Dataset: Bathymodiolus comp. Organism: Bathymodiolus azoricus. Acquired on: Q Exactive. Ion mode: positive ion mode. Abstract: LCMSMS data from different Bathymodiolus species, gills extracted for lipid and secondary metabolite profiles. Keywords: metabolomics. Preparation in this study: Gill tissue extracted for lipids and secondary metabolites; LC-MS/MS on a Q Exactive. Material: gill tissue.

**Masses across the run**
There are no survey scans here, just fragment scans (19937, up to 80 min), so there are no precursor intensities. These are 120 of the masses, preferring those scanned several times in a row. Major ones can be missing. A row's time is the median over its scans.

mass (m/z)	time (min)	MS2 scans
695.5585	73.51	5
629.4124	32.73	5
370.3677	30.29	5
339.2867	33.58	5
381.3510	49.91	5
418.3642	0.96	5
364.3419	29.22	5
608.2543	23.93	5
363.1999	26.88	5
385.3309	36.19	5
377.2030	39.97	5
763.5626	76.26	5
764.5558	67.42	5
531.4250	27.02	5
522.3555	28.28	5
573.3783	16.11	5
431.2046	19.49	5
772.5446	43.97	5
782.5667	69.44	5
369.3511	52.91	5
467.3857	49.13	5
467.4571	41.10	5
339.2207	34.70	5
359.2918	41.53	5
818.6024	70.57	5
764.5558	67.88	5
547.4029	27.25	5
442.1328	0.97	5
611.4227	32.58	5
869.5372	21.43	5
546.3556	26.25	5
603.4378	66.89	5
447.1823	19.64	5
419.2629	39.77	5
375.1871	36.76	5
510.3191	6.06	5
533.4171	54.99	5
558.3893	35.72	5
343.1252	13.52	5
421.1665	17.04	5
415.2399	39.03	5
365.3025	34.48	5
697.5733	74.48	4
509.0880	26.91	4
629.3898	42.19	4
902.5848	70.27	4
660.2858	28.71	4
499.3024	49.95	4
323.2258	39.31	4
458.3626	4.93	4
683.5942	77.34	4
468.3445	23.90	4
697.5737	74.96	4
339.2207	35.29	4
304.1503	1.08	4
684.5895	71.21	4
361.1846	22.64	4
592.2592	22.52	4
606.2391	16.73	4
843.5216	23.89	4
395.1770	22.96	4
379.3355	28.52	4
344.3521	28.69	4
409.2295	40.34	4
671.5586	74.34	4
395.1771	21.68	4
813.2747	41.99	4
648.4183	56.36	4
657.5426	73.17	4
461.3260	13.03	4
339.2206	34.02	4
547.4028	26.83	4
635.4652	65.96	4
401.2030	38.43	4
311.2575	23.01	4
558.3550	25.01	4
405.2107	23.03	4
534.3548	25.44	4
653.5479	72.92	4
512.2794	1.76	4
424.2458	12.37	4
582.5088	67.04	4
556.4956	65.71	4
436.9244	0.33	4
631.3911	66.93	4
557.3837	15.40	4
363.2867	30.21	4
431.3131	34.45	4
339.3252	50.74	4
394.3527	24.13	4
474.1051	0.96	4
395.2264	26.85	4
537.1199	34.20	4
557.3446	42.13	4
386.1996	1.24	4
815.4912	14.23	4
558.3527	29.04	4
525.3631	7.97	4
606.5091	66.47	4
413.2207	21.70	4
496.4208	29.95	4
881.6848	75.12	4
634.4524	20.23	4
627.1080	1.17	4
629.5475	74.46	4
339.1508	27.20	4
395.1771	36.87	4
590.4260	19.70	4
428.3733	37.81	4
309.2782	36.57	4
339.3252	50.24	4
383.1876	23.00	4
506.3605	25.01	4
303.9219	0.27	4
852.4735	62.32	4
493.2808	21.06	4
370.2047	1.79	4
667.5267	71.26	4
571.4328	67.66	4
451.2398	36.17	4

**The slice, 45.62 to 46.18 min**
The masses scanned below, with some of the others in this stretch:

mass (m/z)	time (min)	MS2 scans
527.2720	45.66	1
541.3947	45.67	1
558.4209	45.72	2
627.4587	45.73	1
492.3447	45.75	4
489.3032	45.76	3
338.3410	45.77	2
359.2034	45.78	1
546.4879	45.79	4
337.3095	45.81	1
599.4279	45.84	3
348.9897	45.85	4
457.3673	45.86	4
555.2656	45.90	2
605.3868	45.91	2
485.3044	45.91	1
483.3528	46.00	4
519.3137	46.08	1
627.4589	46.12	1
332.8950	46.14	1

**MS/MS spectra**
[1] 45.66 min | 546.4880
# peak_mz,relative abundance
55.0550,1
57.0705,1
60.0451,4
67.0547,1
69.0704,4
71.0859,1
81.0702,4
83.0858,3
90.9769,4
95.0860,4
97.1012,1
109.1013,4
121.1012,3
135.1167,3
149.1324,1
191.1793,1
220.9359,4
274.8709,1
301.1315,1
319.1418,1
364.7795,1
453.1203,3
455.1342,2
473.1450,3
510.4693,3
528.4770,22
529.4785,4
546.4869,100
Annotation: Ion formula C35H64NO3+; adduct and structure open. Estimated probability 0.92.
Assigned peaks:
- 55.0550 C4H7+
- 57.0705 C4H9+
- 60.0451 C2H6NO+
- 67.0547 C5H7+
- 69.0704 C5H9+
- 71.0859 C5H11+
- 81.0702 C6H9+
- 83.0858 C6H11+
- 95.0860 C7H11+
- 97.1012 C7H13+
- 109.1013 C8H13+
- 121.1012 C9H13+
- 135.1167 C10H15+
- 149.1324 C11H17+
- 191.1793 C14H23+
- 510.4693 C35H60NO+
- 528.4770 C35H62NO2+
- 546.4869 precursor

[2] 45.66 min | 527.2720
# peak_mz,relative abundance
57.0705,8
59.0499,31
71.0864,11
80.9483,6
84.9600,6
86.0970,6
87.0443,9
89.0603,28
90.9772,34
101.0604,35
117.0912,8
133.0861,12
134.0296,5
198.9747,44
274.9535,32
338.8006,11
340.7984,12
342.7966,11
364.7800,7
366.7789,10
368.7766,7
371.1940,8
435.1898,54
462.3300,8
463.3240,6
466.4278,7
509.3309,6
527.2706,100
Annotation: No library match. No formula scored well. By mass alone: 133.0861 C6H13O3+, 117.0912 C6H13O2+, 101.0604 C5H9O2+, 89.0603 C4H9O2+, 87.0443 C4H7O2+, 86.0970 C5H12N+, 59.0499 C3H7O+, 57.0705 C4H9+. Commonly read as 133.0861 (polyethylene glycol unit), 89.0603 (polyethylene glycol unit), though other structures fit.

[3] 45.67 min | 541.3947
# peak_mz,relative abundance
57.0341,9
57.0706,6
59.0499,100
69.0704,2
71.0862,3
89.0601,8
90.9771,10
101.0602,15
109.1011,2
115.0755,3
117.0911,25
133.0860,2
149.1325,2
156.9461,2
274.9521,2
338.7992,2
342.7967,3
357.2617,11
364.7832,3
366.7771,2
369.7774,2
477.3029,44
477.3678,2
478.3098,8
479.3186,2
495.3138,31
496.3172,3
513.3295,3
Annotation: Tentatively PPG (9), CC(O)COC(C)COC(C)COC(C)COC(C)COC(C)COC(C)COC(C)COC(C)CO (C27H56O10, [M+H]+). Estimated probability 0.59. Likely class: Organooxygen compounds.
Chance of each structure for C27H56O10 [M+H]+:
- 0.59 PPG (9), CC(O)COC(C)COC(C)COC(C)COC(C)COC(C)COC(C)COC(C)COC(C)CO
- 0.41 other
Assigned peaks:
- 57.0341 C3H5O+
- 57.0706 C4H9+
- 59.0499 C3H7O+
- 89.0601 C4H9O2+
- 101.0602 C5H9O2+
- 117.0911 C6H13O2+

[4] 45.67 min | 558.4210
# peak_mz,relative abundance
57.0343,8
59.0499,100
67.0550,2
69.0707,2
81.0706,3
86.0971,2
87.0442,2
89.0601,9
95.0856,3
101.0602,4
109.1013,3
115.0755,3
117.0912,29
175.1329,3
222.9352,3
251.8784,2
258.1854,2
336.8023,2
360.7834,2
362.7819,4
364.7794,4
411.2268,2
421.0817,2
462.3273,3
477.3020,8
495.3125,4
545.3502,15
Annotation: Tentatively PPG (9), CC(O)COC(C)COC(C)COC(C)COC(C)COC(C)COC(C)COC(C)COC(C)CO (C27H56O10, [M+NH4]+). Estimated probability 0.56. Likely class: Organooxygen compounds.
Chance of each structure for C27H56O10 [M+NH4]+:
- 0.56 PPG (9), CC(O)COC(C)COC(C)COC(C)COC(C)COC(C)COC(C)COC(C)COC(C)CO
- 0.44 other
Assigned peaks:
- 57.0343 C3H5O+
- 59.0499 C3H7O+
- 89.0601 C4H9O2+
- 117.0912 C6H13O2+

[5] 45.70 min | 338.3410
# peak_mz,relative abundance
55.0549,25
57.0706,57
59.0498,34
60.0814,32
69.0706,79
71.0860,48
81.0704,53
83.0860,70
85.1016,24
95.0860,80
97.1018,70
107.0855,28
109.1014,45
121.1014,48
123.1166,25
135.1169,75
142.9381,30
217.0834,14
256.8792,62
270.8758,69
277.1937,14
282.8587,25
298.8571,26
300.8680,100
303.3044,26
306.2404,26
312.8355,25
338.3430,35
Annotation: Ion formula C22H44NO+; adduct and structure open. May be an in-source fragment. Estimated probability 0.99.
Assigned peaks:
- 55.0549 C4H7+
- 57.0706 C4H9+
- 59.0498 C3H7O+
- 60.0814 C3H10N+
- 69.0706 C5H9+
- 71.0860 C5H11+
- 81.0704 C6H9+
- 83.0860 C6H11+
- 85.1016 C6H13+
- 95.0860 C7H11+
- 97.1018 C7H13+
- 107.0855 C8H11+
- 109.1014 C8H13+
- 121.1014 C9H13+
- 123.1166 C9H15+
- 135.1169 C10H15+
- 303.3044 C22H39+
- 338.3430 precursor

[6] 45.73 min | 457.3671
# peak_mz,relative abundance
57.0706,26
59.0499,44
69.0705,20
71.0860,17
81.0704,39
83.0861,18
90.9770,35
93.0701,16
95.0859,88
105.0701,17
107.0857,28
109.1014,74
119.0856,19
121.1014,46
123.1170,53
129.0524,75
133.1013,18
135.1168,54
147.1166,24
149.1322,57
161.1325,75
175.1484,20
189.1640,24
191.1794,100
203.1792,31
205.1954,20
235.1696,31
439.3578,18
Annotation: Likely formula C30H48O3 ([M+H]+, ion C30H49O3+). Estimated probability 0.97. Likely class: Prenol lipids.
Chance of each structure for C30H48O3 [M+H]+:
- 0.13 Oleanolic acid, CC1(C)CCC2(C(=O)O)CCC3(C)C(=CCC4C5(C)CCC(O)C(C)(C)C5CCC43C)C2C1
- 0.06 Dulcioic acid, CC1C(C(=O)O)CCC2(C)CCC3(C)C(=CCC4C5(C)CCC(O)C(C)(C)C5CCC43C)C12
- 0.06 Oleanolic Acid (Caryophyllin), CC1(C)CC(C(=O)O)C2CCC3(C)C(=CCC4C5(C)CCC(O)C(C)(C)C5CCC43C)C2C1
- 0.05 Katonic acid, CC1(C(=O)O)CCC2(C)CCC3(C)C(=CCC4C5(C)CCC(O)C(C)(C)C5CCC43C)C2C1
- 0.05 Ursolic acid (Malol), CC1CC(C(=O)O)C2CCC3(C)C(=CCC4C5(C)CCC(O)C(C)(C)C5CCC43C)C2C1C
- 0.65 other
Assigned peaks:
- 57.0706 C4H9+
- 59.0499 C3H7O+
- 69.0705 C5H9+
- 71.0860 C5H11+
- 81.0704 C6H9+
- 83.0861 C6H11+
- 93.0701 C7H9+
- 95.0859 C7H11+
- 105.0701 C8H9+
- 107.0857 C8H11+
- 109.1014 C8H13+
- 119.0856 C9H11+
- 121.1014 C9H13+
- 123.1170 C9H15+
- 133.1013 C10H13+
- 135.1168 C10H15+
- 147.1166 C11H15+
- 149.1322 C11H17+
- 161.1325 C12H17+
- 175.1484 C13H19+
- 189.1640 C14H21+
- 191.1794 C14H23+
- 203.1792 C15H23+
- 205.1954 C15H25+
- 235.1696 C15H23O2+
- 439.3578 C30H47O2+

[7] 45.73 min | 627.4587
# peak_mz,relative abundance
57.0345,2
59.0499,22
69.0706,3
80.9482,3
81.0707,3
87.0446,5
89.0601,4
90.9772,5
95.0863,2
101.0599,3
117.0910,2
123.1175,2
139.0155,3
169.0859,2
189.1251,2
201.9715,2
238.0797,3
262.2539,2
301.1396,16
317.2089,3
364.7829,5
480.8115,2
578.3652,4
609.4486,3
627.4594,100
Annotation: Best ion formula, uncertain: C37H64NaO6+.
Assigned peaks:
- 57.0345 C3H5O+
- 59.0499 C3H7O+
- 69.0706 C5H9+
- 81.0707 C6H9+
- 87.0446 C4H7O2+
- 95.0863 C7H11+
- 101.0599 C5H9O2+
- 117.0910 C6H13O2+
- 123.1175 C9H15+
- 169.0859 C9H13O3+
- 189.1251 C11H18NaO+
- 317.2089 C18H30NaO3+
- 609.4486 C37H62NaO5+
- 627.4594 precursor

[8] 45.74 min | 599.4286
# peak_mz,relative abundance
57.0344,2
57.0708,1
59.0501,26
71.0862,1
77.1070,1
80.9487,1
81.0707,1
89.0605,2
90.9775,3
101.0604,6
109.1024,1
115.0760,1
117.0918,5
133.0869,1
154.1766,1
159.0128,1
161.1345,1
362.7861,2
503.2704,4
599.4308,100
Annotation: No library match. No formula scored well. By mass alone: 117.0918 C6H13O2+, 101.0604 C5H9O2+, 89.0605 C4H9O2+, 81.0707 C6H9+.

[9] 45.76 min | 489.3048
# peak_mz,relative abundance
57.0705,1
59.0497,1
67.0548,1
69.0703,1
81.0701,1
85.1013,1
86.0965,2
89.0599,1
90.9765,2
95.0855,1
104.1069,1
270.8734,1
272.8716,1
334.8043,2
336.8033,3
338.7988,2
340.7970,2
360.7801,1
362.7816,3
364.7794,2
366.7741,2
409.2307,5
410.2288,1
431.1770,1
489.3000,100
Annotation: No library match. No formula scored well. By mass alone: 104.1069 C5H14NO+, 95.0855 C7H11+, 89.0599 C4H9O2+, 86.0965 C5H12N+, 85.1013 C6H13+, 81.0701 C6H9+, 69.0703 C5H9+, 67.0548 C5H7+, 59.0497 C3H7O+, 57.0705 C4H9+. Commonly read as 89.0599 (polyethylene glycol unit), 86.0965 (leucine or isoleucine immonium), though other structures fit.

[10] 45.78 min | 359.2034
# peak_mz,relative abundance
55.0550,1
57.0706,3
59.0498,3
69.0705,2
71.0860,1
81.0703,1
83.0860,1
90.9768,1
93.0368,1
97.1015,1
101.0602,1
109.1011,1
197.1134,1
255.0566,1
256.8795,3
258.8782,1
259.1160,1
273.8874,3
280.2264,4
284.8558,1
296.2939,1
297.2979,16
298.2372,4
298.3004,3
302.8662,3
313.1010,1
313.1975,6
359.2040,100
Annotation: Best ion formula, uncertain: C16H32NaO7+. The call may need more than this one scan.

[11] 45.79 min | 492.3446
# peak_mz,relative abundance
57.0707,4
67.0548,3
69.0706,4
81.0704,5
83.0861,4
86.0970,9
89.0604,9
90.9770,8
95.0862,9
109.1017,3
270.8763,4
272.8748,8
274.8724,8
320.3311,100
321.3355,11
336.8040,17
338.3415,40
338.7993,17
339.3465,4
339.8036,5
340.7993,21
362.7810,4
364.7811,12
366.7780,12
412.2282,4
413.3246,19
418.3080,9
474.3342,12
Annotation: Probably LPE O-20:2, C25H50NO6P, as [M+H]+. Estimated probability 0.83.
Assigned peaks:
- 57.0707 C4H9+
- 81.0704 C6H9+
- 83.0861 C6H11+
- 86.0970 C5H12N+
- 95.0862 C7H11+
- 320.3311 C22H42N+
- 338.3415 C22H44NO+
- 418.3080 C22H45NO4P+
- 474.3342 C25H49NO5P+

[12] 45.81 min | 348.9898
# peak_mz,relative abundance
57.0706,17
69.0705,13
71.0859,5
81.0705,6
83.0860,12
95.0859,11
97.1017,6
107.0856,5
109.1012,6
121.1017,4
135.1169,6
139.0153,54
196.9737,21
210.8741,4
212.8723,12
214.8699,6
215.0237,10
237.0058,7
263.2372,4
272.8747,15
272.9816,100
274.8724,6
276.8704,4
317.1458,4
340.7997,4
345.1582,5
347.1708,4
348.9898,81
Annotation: Ion formula C9H18Cl3NaO4P+; adduct and structure open.

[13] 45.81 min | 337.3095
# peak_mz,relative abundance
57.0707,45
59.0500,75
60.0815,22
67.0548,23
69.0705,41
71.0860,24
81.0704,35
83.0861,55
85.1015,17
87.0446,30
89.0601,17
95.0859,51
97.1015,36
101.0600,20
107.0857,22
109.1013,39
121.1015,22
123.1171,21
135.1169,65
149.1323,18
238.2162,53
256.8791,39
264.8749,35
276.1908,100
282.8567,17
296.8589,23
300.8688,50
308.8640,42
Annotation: Likely formula C22H40O2 ([M+H]+, ion C22H41O2+). Estimated probability 0.93.
Assigned peaks:
- 57.0707 C4H9+
- 59.0500 C3H7O+
- 67.0548 C5H7+
- 69.0705 C5H9+
- 71.0860 C5H11+
- 81.0704 C6H9+
- 83.0861 C6H11+
- 85.1015 C6H13+
- 87.0446 C4H7O2+
- 95.0859 C7H11+
- 97.1015 C7H13+
- 101.0600 C5H9O2+
- 107.0857 C8H11+
- 109.1013 C8H13+
- 121.1015 C9H13+
- 123.1171 C9H15+
- 135.1169 C10H15+
- 149.1323 C11H17+

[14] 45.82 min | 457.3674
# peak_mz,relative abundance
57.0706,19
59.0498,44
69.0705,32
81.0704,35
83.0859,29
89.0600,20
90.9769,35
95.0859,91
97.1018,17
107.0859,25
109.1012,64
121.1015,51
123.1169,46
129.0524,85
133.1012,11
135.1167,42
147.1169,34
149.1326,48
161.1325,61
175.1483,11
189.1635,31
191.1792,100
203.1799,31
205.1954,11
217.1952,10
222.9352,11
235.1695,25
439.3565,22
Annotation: Likely formula C30H48O3 ([M+H]+, ion C30H49O3+). Estimated probability 0.97. Likely class: Prenol lipids.
Chance of each structure for C30H48O3 [M+H]+:
- 0.13 Oleanolic acid, CC1(C)CCC2(C(=O)O)CCC3(C)C(=CCC4C5(C)CCC(O)C(C)(C)C5CCC43C)C2C1
- 0.06 Dulcioic acid, CC1C(C(=O)O)CCC2(C)CCC3(C)C(=CCC4C5(C)CCC(O)C(C)(C)C5CCC43C)C12
- 0.06 Oleanolic Acid (Caryophyllin), CC1(C)CC(C(=O)O)C2CCC3(C)C(=CCC4C5(C)CCC(O)C(C)(C)C5CCC43C)C2C1
- 0.05 Katonic acid, CC1(C(=O)O)CCC2(C)CCC3(C)C(=CCC4C5(C)CCC(O)C(C)(C)C5CCC43C)C2C1
- 0.05 Ursolic acid (Malol), CC1CC(C(=O)O)C2CCC3(C)C(=CCC4C5(C)CCC(O)C(C)(C)C5CCC43C)C2C1C
- 0.65 other
Assigned peaks:
- 57.0706 C4H9+
- 59.0498 C3H7O+
- 69.0705 C5H9+
- 81.0704 C6H9+
- 83.0859 C6H11+
- 95.0859 C7H11+
- 97.1018 C7H13+
- 107.0859 C8H11+
- 109.1012 C8H13+
- 121.1015 C9H13+
- 123.1169 C9H15+
- 133.1012 C10H13+
- 135.1167 C10H15+
- 147.1169 C11H15+
- 149.1326 C11H17+
- 161.1325 C12H17+
- 175.1483 C13H19+
- 189.1635 C14H21+
- 191.1792 C14H23+
- 203.1799 C15H23+
- 205.1954 C15H25+
- 217.1952 C16H25+
- 235.1695 C15H23O2+

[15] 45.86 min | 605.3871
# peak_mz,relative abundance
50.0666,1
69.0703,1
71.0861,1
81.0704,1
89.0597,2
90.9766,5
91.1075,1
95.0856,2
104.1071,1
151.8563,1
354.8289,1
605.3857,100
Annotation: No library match. No formula scored well. By mass alone: 104.1071 C5H14NO+, 95.0856 C7H11+, 89.0597 C4H9O2+, 81.0704 C6H9+, 71.0861 C5H11+, 69.0703 C5H9+. Commonly read as 104.1071 (choline), 89.0597 (polyethylene glycol unit), though other structures fit.

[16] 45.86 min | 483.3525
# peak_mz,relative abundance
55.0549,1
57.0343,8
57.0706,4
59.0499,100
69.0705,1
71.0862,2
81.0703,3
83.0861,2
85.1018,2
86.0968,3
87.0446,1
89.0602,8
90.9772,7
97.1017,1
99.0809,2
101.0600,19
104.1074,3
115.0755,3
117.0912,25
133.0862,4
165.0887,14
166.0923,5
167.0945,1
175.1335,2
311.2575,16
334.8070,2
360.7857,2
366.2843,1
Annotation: Tentative: PPG (8) (C24H50O9, [M+H]+), CC(O)COC(C)COC(C)COC(C)COC(C)COC(C)COC(C)COC(C)CO, or a close isomer. Belongs to Organooxygen compounds.
Assigned peaks:
- 57.0343 C3H5O+
- 59.0499 C3H7O+
- 99.0809 C6H11O+
- 115.0755 C6H11O2+
- 117.0912 C6H13O2+
- 175.1335 C9H19O3+

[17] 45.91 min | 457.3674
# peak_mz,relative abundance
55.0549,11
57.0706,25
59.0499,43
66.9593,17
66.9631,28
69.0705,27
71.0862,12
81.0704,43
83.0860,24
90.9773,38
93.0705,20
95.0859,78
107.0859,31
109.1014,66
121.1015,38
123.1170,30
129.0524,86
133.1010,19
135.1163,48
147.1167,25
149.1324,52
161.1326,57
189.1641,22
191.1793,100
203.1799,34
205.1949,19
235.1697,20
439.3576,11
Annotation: Likely formula C30H48O3 ([M+H]+, ion C30H49O3+). Estimated probability 0.97. Likely class: Prenol lipids.
Chance of each structure for C30H48O3 [M+H]+:
- 0.13 Oleanolic acid, CC1(C)CCC2(C(=O)O)CCC3(C)C(=CCC4C5(C)CCC(O)C(C)(C)C5CCC43C)C2C1
- 0.06 Dulcioic acid, CC1C(C(=O)O)CCC2(C)CCC3(C)C(=CCC4C5(C)CCC(O)C(C)(C)C5CCC43C)C12
- 0.06 Oleanolic Acid (Caryophyllin), CC1(C)CC(C(=O)O)C2CCC3(C)C(=CCC4C5(C)CCC(O)C(C)(C)C5CCC43C)C2C1
- 0.05 Katonic acid, CC1(C(=O)O)CCC2(C)CCC3(C)C(=CCC4C5(C)CCC(O)C(C)(C)C5CCC43C)C2C1
- 0.05 Ursolic acid (Malol), CC1CC(C(=O)O)C2CCC3(C)C(=CCC4C5(C)CCC(O)C(C)(C)C5CCC43C)C2C1C
- 0.65 other
Assigned peaks:
- 55.0549 C4H7+
- 57.0706 C4H9+
- 59.0499 C3H7O+
- 69.0705 C5H9+
- 71.0862 C5H11+
- 81.0704 C6H9+
- 83.0860 C6H11+
- 93.0705 C7H9+
- 95.0859 C7H11+
- 107.0859 C8H11+
- 109.1014 C8H13+
- 121.1015 C9H13+
- 123.1170 C9H15+
- 133.1010 C10H13+
- 135.1163 C10H15+
- 147.1167 C11H15+
- 149.1324 C11H17+
- 161.1326 C12H17+
- 189.1641 C14H21+
- 191.1793 C14H23+
- 203.1799 C15H23+
- 205.1949 C15H25+
- 235.1697 C15H23O2+
- 439.3576 C30H47O2+

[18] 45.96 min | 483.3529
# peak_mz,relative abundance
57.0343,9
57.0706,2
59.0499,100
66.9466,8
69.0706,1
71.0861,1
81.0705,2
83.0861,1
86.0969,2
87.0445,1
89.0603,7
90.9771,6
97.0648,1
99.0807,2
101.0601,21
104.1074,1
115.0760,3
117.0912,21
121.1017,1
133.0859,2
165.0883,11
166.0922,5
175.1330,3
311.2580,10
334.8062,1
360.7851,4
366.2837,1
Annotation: Formula C24H50O9, ion [M+H]+. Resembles PPG (8) (CC(O)COC(C)COC(C)COC(C)COC(C)COC(C)COC(C)COC(C)CO) but not peak for peak; possibly an isomer.
Assigned peaks:
- 57.0343 C3H5O+
- 59.0499 C3H7O+
- 99.0807 C6H11O+
- 115.0760 C6H11O2+
- 117.0912 C6H13O2+
- 175.1330 C9H19O3+

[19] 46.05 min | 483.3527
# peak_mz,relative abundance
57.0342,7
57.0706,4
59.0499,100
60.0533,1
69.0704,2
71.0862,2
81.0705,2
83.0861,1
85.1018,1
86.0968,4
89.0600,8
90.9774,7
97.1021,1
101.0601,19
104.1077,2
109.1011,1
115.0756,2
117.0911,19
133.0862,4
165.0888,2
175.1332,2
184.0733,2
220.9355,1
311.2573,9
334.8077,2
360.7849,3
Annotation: C24H50O9, [M+H]+: PPG (8) or an isomer (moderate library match). CC(O)COC(C)COC(C)COC(C)COC(C)COC(C)COC(C)COC(C)CO.
Assigned peaks:
- 57.0342 C3H5O+
- 59.0499 C3H7O+
- 115.0756 C6H11O2+
- 117.0911 C6H13O2+
- 175.1332 C9H19O3+

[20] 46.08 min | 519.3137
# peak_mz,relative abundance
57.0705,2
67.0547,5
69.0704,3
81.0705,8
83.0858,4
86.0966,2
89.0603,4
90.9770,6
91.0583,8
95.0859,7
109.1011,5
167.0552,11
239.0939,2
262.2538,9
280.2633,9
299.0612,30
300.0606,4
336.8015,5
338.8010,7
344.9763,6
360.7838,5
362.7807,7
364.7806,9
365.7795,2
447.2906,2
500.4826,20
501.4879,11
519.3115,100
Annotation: Likely siloxane background ion. A better scan would help confirm this. Estimated probability 0.93.

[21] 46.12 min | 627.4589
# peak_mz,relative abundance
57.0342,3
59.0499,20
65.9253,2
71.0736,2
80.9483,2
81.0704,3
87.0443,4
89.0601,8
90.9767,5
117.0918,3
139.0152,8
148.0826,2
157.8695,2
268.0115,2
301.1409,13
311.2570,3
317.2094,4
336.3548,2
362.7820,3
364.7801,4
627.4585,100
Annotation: Best ion formula, uncertain: C37H64NaO6+.
Assigned peaks:
- 57.0342 C3H5O+
- 59.0499 C3H7O+
- 81.0704 C6H9+
- 87.0443 C4H7O2+
- 117.0918 C6H13O2+
- 301.1409 C16H22NaO4+
- 311.2570 C17H36NaO3+
- 317.2094 C18H30NaO3+
- 627.4585 precursor

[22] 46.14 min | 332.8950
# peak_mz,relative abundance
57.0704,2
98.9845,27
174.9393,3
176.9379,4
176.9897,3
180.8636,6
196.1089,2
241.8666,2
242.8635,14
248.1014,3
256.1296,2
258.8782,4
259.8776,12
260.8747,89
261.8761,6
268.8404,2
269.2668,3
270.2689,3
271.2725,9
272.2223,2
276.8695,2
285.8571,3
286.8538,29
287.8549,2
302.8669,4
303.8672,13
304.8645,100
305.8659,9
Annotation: Likely inorganic or metal-containing ion. Estimated probability 0.80.

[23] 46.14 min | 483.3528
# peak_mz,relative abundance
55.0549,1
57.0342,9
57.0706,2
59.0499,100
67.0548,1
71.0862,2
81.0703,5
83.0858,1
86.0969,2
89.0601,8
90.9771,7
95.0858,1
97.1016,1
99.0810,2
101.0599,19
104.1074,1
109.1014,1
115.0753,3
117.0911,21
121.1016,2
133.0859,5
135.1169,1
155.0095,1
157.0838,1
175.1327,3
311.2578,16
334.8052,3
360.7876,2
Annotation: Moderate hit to PPG (8), C(OC(C)COC(C)CO)C(C)OCC(C)OCC(C)OCC(C)OCC(C)OCC(C)O; C24H50O9 as [M+H]+. The formula is firmer than the structure.
Assigned peaks:
- 57.0342 C3H5O+
- 59.0499 C3H7O+
- 99.0810 C6H11O+
- 115.0753 C6H11O2+
- 117.0911 C6H13O2+
- 175.1327 C9H19O3+

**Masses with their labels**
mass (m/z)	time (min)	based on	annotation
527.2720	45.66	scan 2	unassigned
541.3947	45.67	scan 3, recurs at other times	tentatively PPG (9), C27H56O10 [M+H]+, usually a lab contaminant (perhaps background, or a peak's tail)
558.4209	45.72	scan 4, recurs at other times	tentatively PPG (9), C27H56O10 [M+NH4]+, usually a lab contaminant (perhaps background, or a peak's tail)
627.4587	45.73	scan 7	tentatively C37H64NaO6+
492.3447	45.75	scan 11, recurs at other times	likely LPE O-20:2, C25H50NO6P [M+H]+ (perhaps background, or a peak's tail)
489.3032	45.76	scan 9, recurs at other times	unassigned (perhaps background, or a peak's tail)
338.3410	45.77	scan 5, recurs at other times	C22H44NO+ (perhaps background, or a peak's tail)
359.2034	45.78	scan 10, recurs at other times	tentatively C16H32NaO7+ (perhaps background, or a peak's tail)
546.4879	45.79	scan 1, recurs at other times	C35H64NO3+ (perhaps background, or a peak's tail)
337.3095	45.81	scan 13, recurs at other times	probably C22H40O2 [M+H]+ (perhaps background, or a peak's tail)
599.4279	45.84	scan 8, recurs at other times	unassigned (perhaps background, or a peak's tail)
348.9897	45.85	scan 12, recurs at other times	probably C9H18Cl3NaO4P+ (perhaps background, or a peak's tail)
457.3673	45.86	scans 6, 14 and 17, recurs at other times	probably C30H48O3 [M+H]+ (perhaps background, or a peak's tail)
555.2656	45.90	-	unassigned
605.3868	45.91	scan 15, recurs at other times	unassigned (perhaps background, or a peak's tail)
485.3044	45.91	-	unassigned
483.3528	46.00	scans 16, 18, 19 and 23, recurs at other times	tentatively PPG (8) or an isomer, C24H50O9 [M+H]+, usually a lab contaminant (perhaps background, or a peak's tail)
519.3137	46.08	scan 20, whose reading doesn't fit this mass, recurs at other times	unassigned (perhaps background, or a peak's tail)
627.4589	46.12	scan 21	tentatively C37H64NaO6+
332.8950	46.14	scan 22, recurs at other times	probably an inorganic or metal-containing ion (perhaps background, or a peak's tail)